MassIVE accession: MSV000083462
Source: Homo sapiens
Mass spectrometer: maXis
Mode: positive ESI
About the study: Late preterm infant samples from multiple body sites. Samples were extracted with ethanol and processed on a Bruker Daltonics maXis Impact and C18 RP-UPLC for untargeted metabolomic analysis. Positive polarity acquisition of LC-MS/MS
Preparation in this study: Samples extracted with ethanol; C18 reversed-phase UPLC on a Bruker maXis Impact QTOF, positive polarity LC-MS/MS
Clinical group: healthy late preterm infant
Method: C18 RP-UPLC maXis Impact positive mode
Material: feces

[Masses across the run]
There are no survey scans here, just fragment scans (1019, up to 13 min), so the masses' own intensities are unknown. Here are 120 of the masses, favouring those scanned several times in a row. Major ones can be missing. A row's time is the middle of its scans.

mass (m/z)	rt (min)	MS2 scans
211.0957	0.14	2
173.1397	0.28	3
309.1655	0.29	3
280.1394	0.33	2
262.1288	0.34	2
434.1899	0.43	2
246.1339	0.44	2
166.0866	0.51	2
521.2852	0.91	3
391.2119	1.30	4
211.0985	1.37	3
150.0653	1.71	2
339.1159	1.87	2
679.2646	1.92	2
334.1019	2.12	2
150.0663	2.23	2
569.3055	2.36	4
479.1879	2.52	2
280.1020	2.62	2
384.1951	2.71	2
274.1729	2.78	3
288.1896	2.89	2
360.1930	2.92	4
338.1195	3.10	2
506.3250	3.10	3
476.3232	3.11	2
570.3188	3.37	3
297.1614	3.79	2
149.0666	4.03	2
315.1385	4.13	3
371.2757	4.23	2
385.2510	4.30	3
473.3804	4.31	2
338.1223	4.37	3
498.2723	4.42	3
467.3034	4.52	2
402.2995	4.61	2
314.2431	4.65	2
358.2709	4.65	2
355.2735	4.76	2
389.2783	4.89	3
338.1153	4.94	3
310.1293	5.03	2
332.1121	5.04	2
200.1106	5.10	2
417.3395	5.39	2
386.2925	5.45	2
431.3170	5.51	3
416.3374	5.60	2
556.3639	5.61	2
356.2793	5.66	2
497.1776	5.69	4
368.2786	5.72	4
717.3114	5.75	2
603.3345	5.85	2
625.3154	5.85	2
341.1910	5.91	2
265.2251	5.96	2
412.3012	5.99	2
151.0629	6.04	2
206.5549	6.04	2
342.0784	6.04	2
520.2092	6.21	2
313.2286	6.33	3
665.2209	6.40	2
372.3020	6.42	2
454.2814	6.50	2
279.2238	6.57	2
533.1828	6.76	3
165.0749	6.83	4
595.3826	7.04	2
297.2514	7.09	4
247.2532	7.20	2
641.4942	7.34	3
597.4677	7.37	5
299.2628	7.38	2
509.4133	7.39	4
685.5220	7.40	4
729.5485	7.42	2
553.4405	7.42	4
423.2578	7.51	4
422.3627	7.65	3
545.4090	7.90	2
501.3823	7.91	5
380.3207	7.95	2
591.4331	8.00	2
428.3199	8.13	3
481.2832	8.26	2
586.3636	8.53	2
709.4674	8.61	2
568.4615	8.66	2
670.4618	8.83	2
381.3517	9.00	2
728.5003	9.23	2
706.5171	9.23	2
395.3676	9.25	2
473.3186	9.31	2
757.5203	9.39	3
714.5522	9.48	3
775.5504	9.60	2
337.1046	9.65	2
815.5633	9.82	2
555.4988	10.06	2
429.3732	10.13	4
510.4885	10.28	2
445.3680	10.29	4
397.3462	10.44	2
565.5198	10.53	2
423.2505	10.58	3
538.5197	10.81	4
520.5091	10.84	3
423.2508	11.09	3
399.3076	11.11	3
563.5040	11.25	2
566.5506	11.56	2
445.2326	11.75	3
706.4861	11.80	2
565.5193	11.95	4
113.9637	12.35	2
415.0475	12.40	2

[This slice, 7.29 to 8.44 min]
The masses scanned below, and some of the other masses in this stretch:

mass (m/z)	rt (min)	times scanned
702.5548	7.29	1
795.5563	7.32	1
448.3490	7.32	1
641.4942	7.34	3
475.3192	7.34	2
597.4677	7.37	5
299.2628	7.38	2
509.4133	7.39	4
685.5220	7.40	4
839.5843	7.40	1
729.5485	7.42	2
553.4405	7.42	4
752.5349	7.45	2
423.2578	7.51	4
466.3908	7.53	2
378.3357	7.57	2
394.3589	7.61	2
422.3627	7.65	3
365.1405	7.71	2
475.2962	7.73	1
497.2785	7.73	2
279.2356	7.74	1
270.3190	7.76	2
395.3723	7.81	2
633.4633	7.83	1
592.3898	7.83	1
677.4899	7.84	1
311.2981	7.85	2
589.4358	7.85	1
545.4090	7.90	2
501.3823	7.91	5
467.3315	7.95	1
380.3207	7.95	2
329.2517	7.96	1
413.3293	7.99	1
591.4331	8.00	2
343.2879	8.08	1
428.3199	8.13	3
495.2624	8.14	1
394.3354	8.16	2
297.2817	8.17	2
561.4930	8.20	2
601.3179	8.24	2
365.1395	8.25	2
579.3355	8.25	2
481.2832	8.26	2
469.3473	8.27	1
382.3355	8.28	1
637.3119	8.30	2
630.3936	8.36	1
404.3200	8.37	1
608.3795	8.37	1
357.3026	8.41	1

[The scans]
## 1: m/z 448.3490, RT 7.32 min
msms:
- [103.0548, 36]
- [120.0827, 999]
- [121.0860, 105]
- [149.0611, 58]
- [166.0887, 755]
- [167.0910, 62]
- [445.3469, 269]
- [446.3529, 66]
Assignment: Formula candidates: C24H50NO4S+, score 0.11.

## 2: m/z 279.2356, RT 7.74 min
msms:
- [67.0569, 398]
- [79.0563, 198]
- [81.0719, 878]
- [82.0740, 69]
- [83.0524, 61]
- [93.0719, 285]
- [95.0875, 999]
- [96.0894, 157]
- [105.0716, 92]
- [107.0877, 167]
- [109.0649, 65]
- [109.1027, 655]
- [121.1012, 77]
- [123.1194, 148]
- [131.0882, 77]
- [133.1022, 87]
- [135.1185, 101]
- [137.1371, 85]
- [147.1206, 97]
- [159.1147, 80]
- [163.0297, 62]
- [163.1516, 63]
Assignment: Low-mass fragments fit 135.1185 C10H15+, 109.1027 C8H13+.

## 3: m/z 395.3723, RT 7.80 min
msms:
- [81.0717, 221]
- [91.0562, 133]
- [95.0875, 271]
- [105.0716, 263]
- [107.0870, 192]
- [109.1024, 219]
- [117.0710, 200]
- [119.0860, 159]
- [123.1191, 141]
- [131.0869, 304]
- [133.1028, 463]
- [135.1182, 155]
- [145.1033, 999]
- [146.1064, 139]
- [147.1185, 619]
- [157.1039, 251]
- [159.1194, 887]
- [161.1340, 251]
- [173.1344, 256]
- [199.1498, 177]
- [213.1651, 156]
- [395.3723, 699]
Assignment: Low-mass fragments fit 135.1182 C10H15+, 119.0860 C9H11+, 109.1024 C8H13+, 107.0870 C8H11+.

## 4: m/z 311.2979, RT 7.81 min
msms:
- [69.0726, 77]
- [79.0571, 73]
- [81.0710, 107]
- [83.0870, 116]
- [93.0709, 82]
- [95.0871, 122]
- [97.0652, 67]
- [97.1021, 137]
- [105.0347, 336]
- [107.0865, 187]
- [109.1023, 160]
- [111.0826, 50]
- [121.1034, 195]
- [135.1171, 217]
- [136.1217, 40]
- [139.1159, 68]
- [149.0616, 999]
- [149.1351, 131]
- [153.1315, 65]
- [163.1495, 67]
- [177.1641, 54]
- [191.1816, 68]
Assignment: Low-mass fragments fit 109.1023 C8H13+, 107.0865 C8H11+, 97.1021 C7H13+, 95.0871 C7H11+, 93.0709 C7H9+, 83.0870 C6H11+, 81.0710 C6H9+.

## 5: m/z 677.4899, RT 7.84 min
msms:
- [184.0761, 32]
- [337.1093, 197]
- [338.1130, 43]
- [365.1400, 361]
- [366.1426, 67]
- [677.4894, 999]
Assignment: Ion formula probably C34H70NaO11+. Another ion of the same compound would help confirm this.

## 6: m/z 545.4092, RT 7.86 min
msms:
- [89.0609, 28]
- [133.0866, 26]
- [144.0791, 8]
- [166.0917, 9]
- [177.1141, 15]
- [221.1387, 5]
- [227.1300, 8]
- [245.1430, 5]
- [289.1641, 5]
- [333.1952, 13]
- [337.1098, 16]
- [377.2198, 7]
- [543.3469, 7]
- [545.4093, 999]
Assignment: Ion formula probably C28H58NaO8+. Another ion of the same compound would help confirm this. Confidence 0.51.
Peak assignments:
  545.4093 C28H58NaO8+ precursor
  227.1300 C12H19O4+

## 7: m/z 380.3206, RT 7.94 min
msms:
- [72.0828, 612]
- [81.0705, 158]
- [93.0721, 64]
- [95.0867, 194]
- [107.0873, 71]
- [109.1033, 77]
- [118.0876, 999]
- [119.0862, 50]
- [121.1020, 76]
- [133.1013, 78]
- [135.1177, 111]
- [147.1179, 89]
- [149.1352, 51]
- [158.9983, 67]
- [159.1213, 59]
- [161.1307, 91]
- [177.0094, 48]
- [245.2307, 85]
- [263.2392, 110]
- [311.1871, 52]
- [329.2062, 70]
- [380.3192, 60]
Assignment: C23H42NO3+; most likely C23H41NO3 as [M+H]+. No structure assigned. Confidence 0.92. Class: Carboxylic acids and derivatives.
Peak assignments:
  380.3192 C23H42NO3+ precursor
  263.2392 C18H31O+
  147.1179 C11H15+
  135.1177 C10H15+
  133.1013 C10H13+
  121.1020 C9H13+
  119.0862 C9H11+
  118.0876 C5H12NO2+
  107.0873 C8H11+
  95.0867 C7H11+
  81.0705 C6H9+

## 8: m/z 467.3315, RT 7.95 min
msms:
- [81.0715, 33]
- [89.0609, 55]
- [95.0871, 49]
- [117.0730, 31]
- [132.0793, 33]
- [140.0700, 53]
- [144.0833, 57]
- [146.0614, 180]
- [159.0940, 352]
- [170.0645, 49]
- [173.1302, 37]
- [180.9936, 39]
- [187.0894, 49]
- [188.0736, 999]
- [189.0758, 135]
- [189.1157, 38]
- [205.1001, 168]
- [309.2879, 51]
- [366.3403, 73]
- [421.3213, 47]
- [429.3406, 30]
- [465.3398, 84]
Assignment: Low-mass fragments fit 89.0609 C4H9O2+. Formula candidates: C26H47N2O3S+, score 0.26.

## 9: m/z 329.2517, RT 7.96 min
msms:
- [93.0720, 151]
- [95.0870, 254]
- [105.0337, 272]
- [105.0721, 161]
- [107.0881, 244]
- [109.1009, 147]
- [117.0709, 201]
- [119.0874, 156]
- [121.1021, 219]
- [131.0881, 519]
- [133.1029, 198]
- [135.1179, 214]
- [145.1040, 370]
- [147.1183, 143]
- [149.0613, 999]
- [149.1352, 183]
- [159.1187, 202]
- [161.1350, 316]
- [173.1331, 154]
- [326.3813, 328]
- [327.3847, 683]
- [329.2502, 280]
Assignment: Ion formula probably C22H33O2+. Confidence 0.80.
Peak assignments:
  329.2502 C22H33O2+ precursor
  173.1331 C13H17+
  159.1187 C12H15+
  149.0613 C9H9O2+
  147.1183 C11H15+
  135.1179 C10H15+
  133.1029 C10H13+
  121.1021 C9H13+
  117.0709 C9H9+
  109.1009 C8H13+
  105.0337 C7H5O+
  95.0870 C7H11+

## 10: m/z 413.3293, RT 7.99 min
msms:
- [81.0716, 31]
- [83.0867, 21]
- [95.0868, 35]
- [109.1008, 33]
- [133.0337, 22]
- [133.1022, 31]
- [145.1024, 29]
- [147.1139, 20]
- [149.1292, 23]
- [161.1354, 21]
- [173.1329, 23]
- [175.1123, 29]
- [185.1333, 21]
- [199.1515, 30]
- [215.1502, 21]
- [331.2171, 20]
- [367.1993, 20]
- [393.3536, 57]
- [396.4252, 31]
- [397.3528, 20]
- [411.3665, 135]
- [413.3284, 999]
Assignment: Low-mass fragments fit 95.0868 C7H11+, 83.0867 C6H11+, 81.0716 C6H9+.

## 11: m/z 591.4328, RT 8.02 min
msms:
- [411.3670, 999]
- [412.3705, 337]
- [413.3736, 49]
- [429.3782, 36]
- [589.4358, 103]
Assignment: Ion formula probably C35H59O7+. This scan alone may not settle the call.

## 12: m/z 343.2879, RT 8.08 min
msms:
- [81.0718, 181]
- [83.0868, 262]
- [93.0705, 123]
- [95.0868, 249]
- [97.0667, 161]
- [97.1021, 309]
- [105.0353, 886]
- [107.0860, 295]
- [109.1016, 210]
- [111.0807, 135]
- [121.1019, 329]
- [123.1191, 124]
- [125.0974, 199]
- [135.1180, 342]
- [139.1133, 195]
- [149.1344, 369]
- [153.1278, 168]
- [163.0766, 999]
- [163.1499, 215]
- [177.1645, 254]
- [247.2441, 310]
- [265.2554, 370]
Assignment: C20H39O4+; most likely C20H38O4 as [M+H]+. No structure assigned. Confidence 0.91.
Peak assignments:
  265.2554 C18H33O+ (C2H6O3 lost)
  247.2441 C18H31+
  177.1645 C13H21+
  163.1499 C12H19+
  153.1278 C10H17O+
  139.1133 C9H15O+
  135.1180 C10H15+
  125.0974 C8H13O+
  121.1019 C9H13+
  111.0807 C7H11O+
  109.1016 C8H13+
  107.0860 C8H11+
  97.1021 C7H13+
  95.0868 C7H11+
  93.0705 C7H9+
  83.0868 C6H11+

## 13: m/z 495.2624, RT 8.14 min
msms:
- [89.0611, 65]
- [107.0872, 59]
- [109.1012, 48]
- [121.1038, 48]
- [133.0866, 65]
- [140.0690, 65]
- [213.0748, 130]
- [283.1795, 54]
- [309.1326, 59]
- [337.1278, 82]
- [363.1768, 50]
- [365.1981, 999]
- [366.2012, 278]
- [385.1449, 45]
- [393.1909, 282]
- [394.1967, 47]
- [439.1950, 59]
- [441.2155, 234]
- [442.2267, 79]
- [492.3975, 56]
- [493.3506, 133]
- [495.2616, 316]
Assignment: Ion formula probably C30H40O4P+. This scan alone may not settle the call. Much of the strong signal is not assigned to this ion.

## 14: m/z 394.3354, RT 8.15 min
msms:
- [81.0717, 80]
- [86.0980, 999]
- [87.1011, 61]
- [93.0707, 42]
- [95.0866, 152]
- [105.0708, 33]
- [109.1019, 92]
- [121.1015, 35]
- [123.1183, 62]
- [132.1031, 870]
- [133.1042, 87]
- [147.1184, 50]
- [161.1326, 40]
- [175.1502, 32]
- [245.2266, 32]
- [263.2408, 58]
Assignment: A weak lead: FA 18:2 amide of leucine, C24H43NO3, [M+H]+. Confidence 0.63.
Peak assignments:
  161.1326 C12H17+
  147.1184 C11H15+
  132.1031 C6H14NO2+
  123.1183 C9H15+
  109.1019 C8H13+
  95.0866 C7H11+
  93.0707 C7H9+
  86.0980 C5H12N+
  81.0717 C6H9+

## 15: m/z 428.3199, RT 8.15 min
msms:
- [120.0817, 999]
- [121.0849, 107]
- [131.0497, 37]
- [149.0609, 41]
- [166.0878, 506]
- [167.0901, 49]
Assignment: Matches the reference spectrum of FA 18:2 amide of phenylalanine: C27H41NO3, ion [M+H]+. Double-bond position and branching are not determined. (N-acyl amide).
Peak assignments:
  166.0878 C9H12NO2+
  149.0609 C9H9O2+
  131.0497 C9H7O+
  120.0817 C8H10N+

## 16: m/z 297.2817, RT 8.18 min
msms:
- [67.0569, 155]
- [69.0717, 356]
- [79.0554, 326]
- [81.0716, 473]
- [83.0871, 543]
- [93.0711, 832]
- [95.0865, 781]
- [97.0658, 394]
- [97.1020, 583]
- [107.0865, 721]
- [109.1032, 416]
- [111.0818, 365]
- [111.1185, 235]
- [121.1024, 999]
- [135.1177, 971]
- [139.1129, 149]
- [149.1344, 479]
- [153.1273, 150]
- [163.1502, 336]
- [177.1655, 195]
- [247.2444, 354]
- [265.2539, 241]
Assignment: Probably FA 18:1 methyl ester, C19H36O2, as [M+H]+. Confidence 0.74.
Peak assignments:
  265.2539 C18H33O+ (CH4O lost)
  247.2444 C18H31+
  153.1273 C10H17O+
  139.1129 C9H15O+
  135.1177 C10H15+
  121.1024 C9H13+
  111.1185 C8H15+
  111.0818 C7H11O+
  107.0865 C8H11+
  97.1020 C7H13+
  97.0658 C6H9O+
  95.0865 C7H11+
  93.0711 C7H9+
  83.0871 C6H11+
  81.0716 C6H9+
  79.0554 C6H7+

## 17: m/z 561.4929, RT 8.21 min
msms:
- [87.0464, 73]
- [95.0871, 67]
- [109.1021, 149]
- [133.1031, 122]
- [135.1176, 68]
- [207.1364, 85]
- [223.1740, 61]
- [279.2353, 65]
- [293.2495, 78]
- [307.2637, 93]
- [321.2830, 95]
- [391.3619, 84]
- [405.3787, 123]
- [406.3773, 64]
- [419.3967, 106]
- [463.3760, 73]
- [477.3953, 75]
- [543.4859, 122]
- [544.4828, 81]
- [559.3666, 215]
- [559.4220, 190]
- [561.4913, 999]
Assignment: Ion formula probably C36H65O4+. This scan alone may not settle the call.

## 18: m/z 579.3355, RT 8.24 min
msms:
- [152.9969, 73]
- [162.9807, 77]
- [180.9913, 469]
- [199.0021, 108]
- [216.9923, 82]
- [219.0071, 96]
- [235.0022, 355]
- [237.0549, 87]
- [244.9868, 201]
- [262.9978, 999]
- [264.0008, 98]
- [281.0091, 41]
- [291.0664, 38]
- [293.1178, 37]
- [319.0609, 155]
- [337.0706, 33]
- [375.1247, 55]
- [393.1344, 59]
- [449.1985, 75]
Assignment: Ion formula probably C28H52O10P+. This scan alone may not settle the call.

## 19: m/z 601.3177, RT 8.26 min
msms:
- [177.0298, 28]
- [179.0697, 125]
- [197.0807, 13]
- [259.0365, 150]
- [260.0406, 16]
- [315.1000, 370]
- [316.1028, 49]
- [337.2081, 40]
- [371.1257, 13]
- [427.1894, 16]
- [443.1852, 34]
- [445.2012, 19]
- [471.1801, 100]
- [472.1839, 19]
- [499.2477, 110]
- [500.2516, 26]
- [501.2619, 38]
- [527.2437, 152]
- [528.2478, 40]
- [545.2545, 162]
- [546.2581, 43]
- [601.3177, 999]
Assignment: Ion formula probably C28H51NaO10P+. This scan alone may not settle the call. Confidence 0.73.
Peak assignments:
  601.3177 C28H51NaO10P+ precursor
  545.2545 C24H43NaO10P+ (C4H8 lost)
  527.2437 C24H41NaO9P+ (C4H10O lost)
  471.1801 C20H33NaO9P+
  427.1894 C19H33NaO7P+

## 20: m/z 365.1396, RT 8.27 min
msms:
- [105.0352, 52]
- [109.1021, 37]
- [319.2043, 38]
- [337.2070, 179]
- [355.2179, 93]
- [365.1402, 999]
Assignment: Ion formula probably C20H22NaO5+. This scan alone may not settle the call.

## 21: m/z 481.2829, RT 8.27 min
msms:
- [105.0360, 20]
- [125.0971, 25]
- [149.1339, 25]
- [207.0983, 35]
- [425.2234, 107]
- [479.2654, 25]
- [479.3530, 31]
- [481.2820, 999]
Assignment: Ion formula probably C32H37N2O2+. This scan alone may not settle the call. Confidence 0.71.
Peak assignments:
  481.2820 C32H37N2O2+ precursor
  425.2234 C28H29N2O2+ (C4H8 lost)
  149.1339 C11H17+
  125.0971 C8H13O+
Structure candidates for C32H36N2O2 [M+H]+, most likely first:
  4-[4-(4-butoxyanilino)phenyl]-N-(4-butoxyphenyl)aniline, CCCCOc1ccc(Nc2ccc(-c3ccc(Nc4ccc(OCCCC)cc4)cc3)cc2)cc1, p=0.06
  CCCCn1c2cc3c(=O)c4c(C)cc(C)cc4n(CCCC)c3cc2c(=O)c2c(C)cc(C)cc21, p=0.05
  2,5,9-tributyl-12H-quinolino[2,3-b]acridine-7,14-dione, CCCCc1ccc2[nH]c3cc4c(=O)c5cc(CCCC)ccc5n(CCCC)c4cc3c(=O)c2c1, p=0.03
  none of these, p=0.86

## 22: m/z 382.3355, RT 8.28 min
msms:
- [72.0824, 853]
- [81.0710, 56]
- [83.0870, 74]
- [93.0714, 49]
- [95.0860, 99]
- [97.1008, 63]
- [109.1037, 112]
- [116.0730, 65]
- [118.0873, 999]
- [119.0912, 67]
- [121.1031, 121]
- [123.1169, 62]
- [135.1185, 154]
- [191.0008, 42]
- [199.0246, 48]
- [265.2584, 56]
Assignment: A weak lead: FA 18:1 amide of valine, C23H43NO3, [M+H]+. Confidence 0.59.
Peak assignments:
  135.1185 C10H15+
  123.1169 C9H15+
  118.0873 C5H12NO2+
  97.1008 C7H13+
  95.0860 C7H11+
  93.0714 C7H9+
  83.0870 C6H11+
  81.0710 C6H9+
  72.0824 C4H10N+

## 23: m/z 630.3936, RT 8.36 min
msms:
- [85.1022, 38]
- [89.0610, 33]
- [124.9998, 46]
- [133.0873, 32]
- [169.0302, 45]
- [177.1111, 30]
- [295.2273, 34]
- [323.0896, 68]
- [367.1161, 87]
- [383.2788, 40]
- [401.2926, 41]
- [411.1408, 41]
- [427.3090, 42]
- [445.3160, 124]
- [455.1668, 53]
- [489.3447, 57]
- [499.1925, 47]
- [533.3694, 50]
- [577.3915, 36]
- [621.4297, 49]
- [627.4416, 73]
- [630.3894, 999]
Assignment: Neutral losses: C8H13NO5 to 427.3090. Low-mass fragments fit 89.0610 C4H9O2+, 85.1022 C6H13+. Often a marker: 89.0610 (polyethylene glycol unit); isomers are possible.

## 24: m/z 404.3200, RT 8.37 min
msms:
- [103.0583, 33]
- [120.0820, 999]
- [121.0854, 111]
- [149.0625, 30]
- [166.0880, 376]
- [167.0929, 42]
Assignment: [M+H]+ of C25H41NO3; probably Phe-C16:0, CCCCCCCCCCCCCCCC(=O)NC(Cc1ccccc1)C(=O)O or a near isomer. Confidence 0.82. Class: Carboxylic acids and derivatives.
Peak assignments:
  166.0880 C9H12NO2+
  120.0820 C8H10N+

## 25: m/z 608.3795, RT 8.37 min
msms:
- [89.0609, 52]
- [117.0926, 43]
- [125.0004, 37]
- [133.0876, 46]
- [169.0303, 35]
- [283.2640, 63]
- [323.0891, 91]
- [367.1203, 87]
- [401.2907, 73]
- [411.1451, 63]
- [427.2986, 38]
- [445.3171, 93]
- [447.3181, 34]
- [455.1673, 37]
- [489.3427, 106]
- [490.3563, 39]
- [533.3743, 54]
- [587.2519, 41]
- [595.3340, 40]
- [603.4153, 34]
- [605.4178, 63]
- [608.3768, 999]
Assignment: Low-mass fragments fit 117.0926 C6H13O2+, 89.0609 C4H9O2+. Often a marker: 89.0609 (polyethylene glycol unit); isomers are possible.

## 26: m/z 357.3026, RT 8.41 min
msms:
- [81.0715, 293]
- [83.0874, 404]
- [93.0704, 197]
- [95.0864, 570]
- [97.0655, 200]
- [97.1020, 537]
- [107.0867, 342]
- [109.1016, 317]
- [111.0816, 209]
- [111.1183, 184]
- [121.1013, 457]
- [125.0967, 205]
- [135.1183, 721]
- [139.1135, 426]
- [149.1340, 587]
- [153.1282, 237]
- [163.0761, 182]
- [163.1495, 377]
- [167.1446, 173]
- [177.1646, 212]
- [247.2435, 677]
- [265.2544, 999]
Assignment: C21H40O4, [M+H]+: MG 18:1 or an isomer (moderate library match). Double-bond position and branching are not determined. Class: monoacylglycerol.
Peak assignments:
  265.2544 C18H33O+ (C3H8O3 lost)
  247.2435 C18H31+
  177.1646 C13H21+
  163.1495 C12H19+
  153.1282 C10H17O+
  149.1340 C11H17+
  139.1135 C9H15O+
  135.1183 C10H15+
  125.0967 C8H13O+
  121.1013 C9H13+
  111.1183 C8H15+
  111.0816 C7H11O+
  109.1016 C8H13+
  107.0867 C8H11+
  97.1020 C7H13+
  97.0655 C6H9O+
  95.0864 C7H11+
  93.0704 C7H9+
  81.0715 C6H9+

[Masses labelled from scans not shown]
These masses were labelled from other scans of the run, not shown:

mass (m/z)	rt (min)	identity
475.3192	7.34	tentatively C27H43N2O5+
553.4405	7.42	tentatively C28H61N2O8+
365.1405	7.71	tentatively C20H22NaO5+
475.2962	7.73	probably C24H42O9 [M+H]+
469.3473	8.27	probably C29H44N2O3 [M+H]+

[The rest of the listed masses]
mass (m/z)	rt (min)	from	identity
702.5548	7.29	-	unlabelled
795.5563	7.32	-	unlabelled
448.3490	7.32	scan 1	unlabelled
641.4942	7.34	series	likely an ethoxylated polymer, in a series 44.026 Da apart in neutral mass
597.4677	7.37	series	likely an ethoxylated polymer, in a series 44.026 Da apart in neutral mass
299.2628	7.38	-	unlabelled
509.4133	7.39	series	likely an ethoxylated polymer, in a series 44.026 Da apart in neutral mass
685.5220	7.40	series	likely an ethoxylated polymer, in a series 44.026 Da apart in neutral mass
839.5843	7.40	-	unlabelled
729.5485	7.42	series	likely an ethoxylated polymer, in a series 44.026 Da apart in neutral mass
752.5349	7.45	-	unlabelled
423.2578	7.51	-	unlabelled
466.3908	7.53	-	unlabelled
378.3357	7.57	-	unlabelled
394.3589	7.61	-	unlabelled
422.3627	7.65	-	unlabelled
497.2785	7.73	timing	probably [M+Na]+ of the molecule that gives 475.2962 (C24H42O9)
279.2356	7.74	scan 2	unlabelled
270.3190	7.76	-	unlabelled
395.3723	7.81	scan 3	unlabelled
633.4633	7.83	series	likely an ethoxylated polymer, in a series 44.026 Da apart in neutral mass
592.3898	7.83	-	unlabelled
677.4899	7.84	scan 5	tentatively C34H70NaO11+, in a PEG-type series, so probably a contaminant
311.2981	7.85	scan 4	unlabelled
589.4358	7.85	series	likely an ethoxylated polymer, in a series 44.026 Da apart in neutral mass
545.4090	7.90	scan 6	tentatively C28H58NaO8+, in a PEG-type series, so probably a contaminant
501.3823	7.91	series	likely an ethoxylated polymer, in a series 44.026 Da apart in neutral mass
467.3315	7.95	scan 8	unlabelled
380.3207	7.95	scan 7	probably C23H41NO3 [M+H]+
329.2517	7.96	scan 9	tentatively C22H33O2+
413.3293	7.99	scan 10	unlabelled
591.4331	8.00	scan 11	tentatively C35H59O7+
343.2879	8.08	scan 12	probably C20H38O4 [M+H]+
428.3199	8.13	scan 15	putatively FA 18:2 amide of phenylalanine, C27H41NO3 [M+H]+
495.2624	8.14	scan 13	tentatively C30H40O4P+ (the spectrum may be mixed)
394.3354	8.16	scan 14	tentatively FA 18:2 amide of leucine, C24H43NO3 [M+H]+
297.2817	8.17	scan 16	likely FA 18:1 methyl ester, C19H36O2 [M+H]+
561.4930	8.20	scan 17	tentatively C36H65O4+
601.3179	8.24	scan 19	tentatively C28H51NaO10P+
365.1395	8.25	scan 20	tentatively C20H22NaO5+
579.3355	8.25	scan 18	tentatively C28H52O10P+
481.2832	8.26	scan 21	tentatively C32H37N2O2+
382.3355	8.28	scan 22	tentatively FA 18:1 amide of valine, C23H43NO3 [M+H]+
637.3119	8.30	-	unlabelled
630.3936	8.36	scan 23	unlabelled
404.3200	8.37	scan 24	likely Phe-C16:0 or an isomer, C25H41NO3 [M+H]+
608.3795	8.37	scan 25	unlabelled
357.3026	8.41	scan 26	tentatively MG 18:1 or an isomer, C21H40O4 [M+H]+

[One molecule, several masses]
- At 7.73 min, 2 masses probably come from one molecule, C24H42O9: 475.2962 [M+H]+ and 497.2785 [M+Na]+.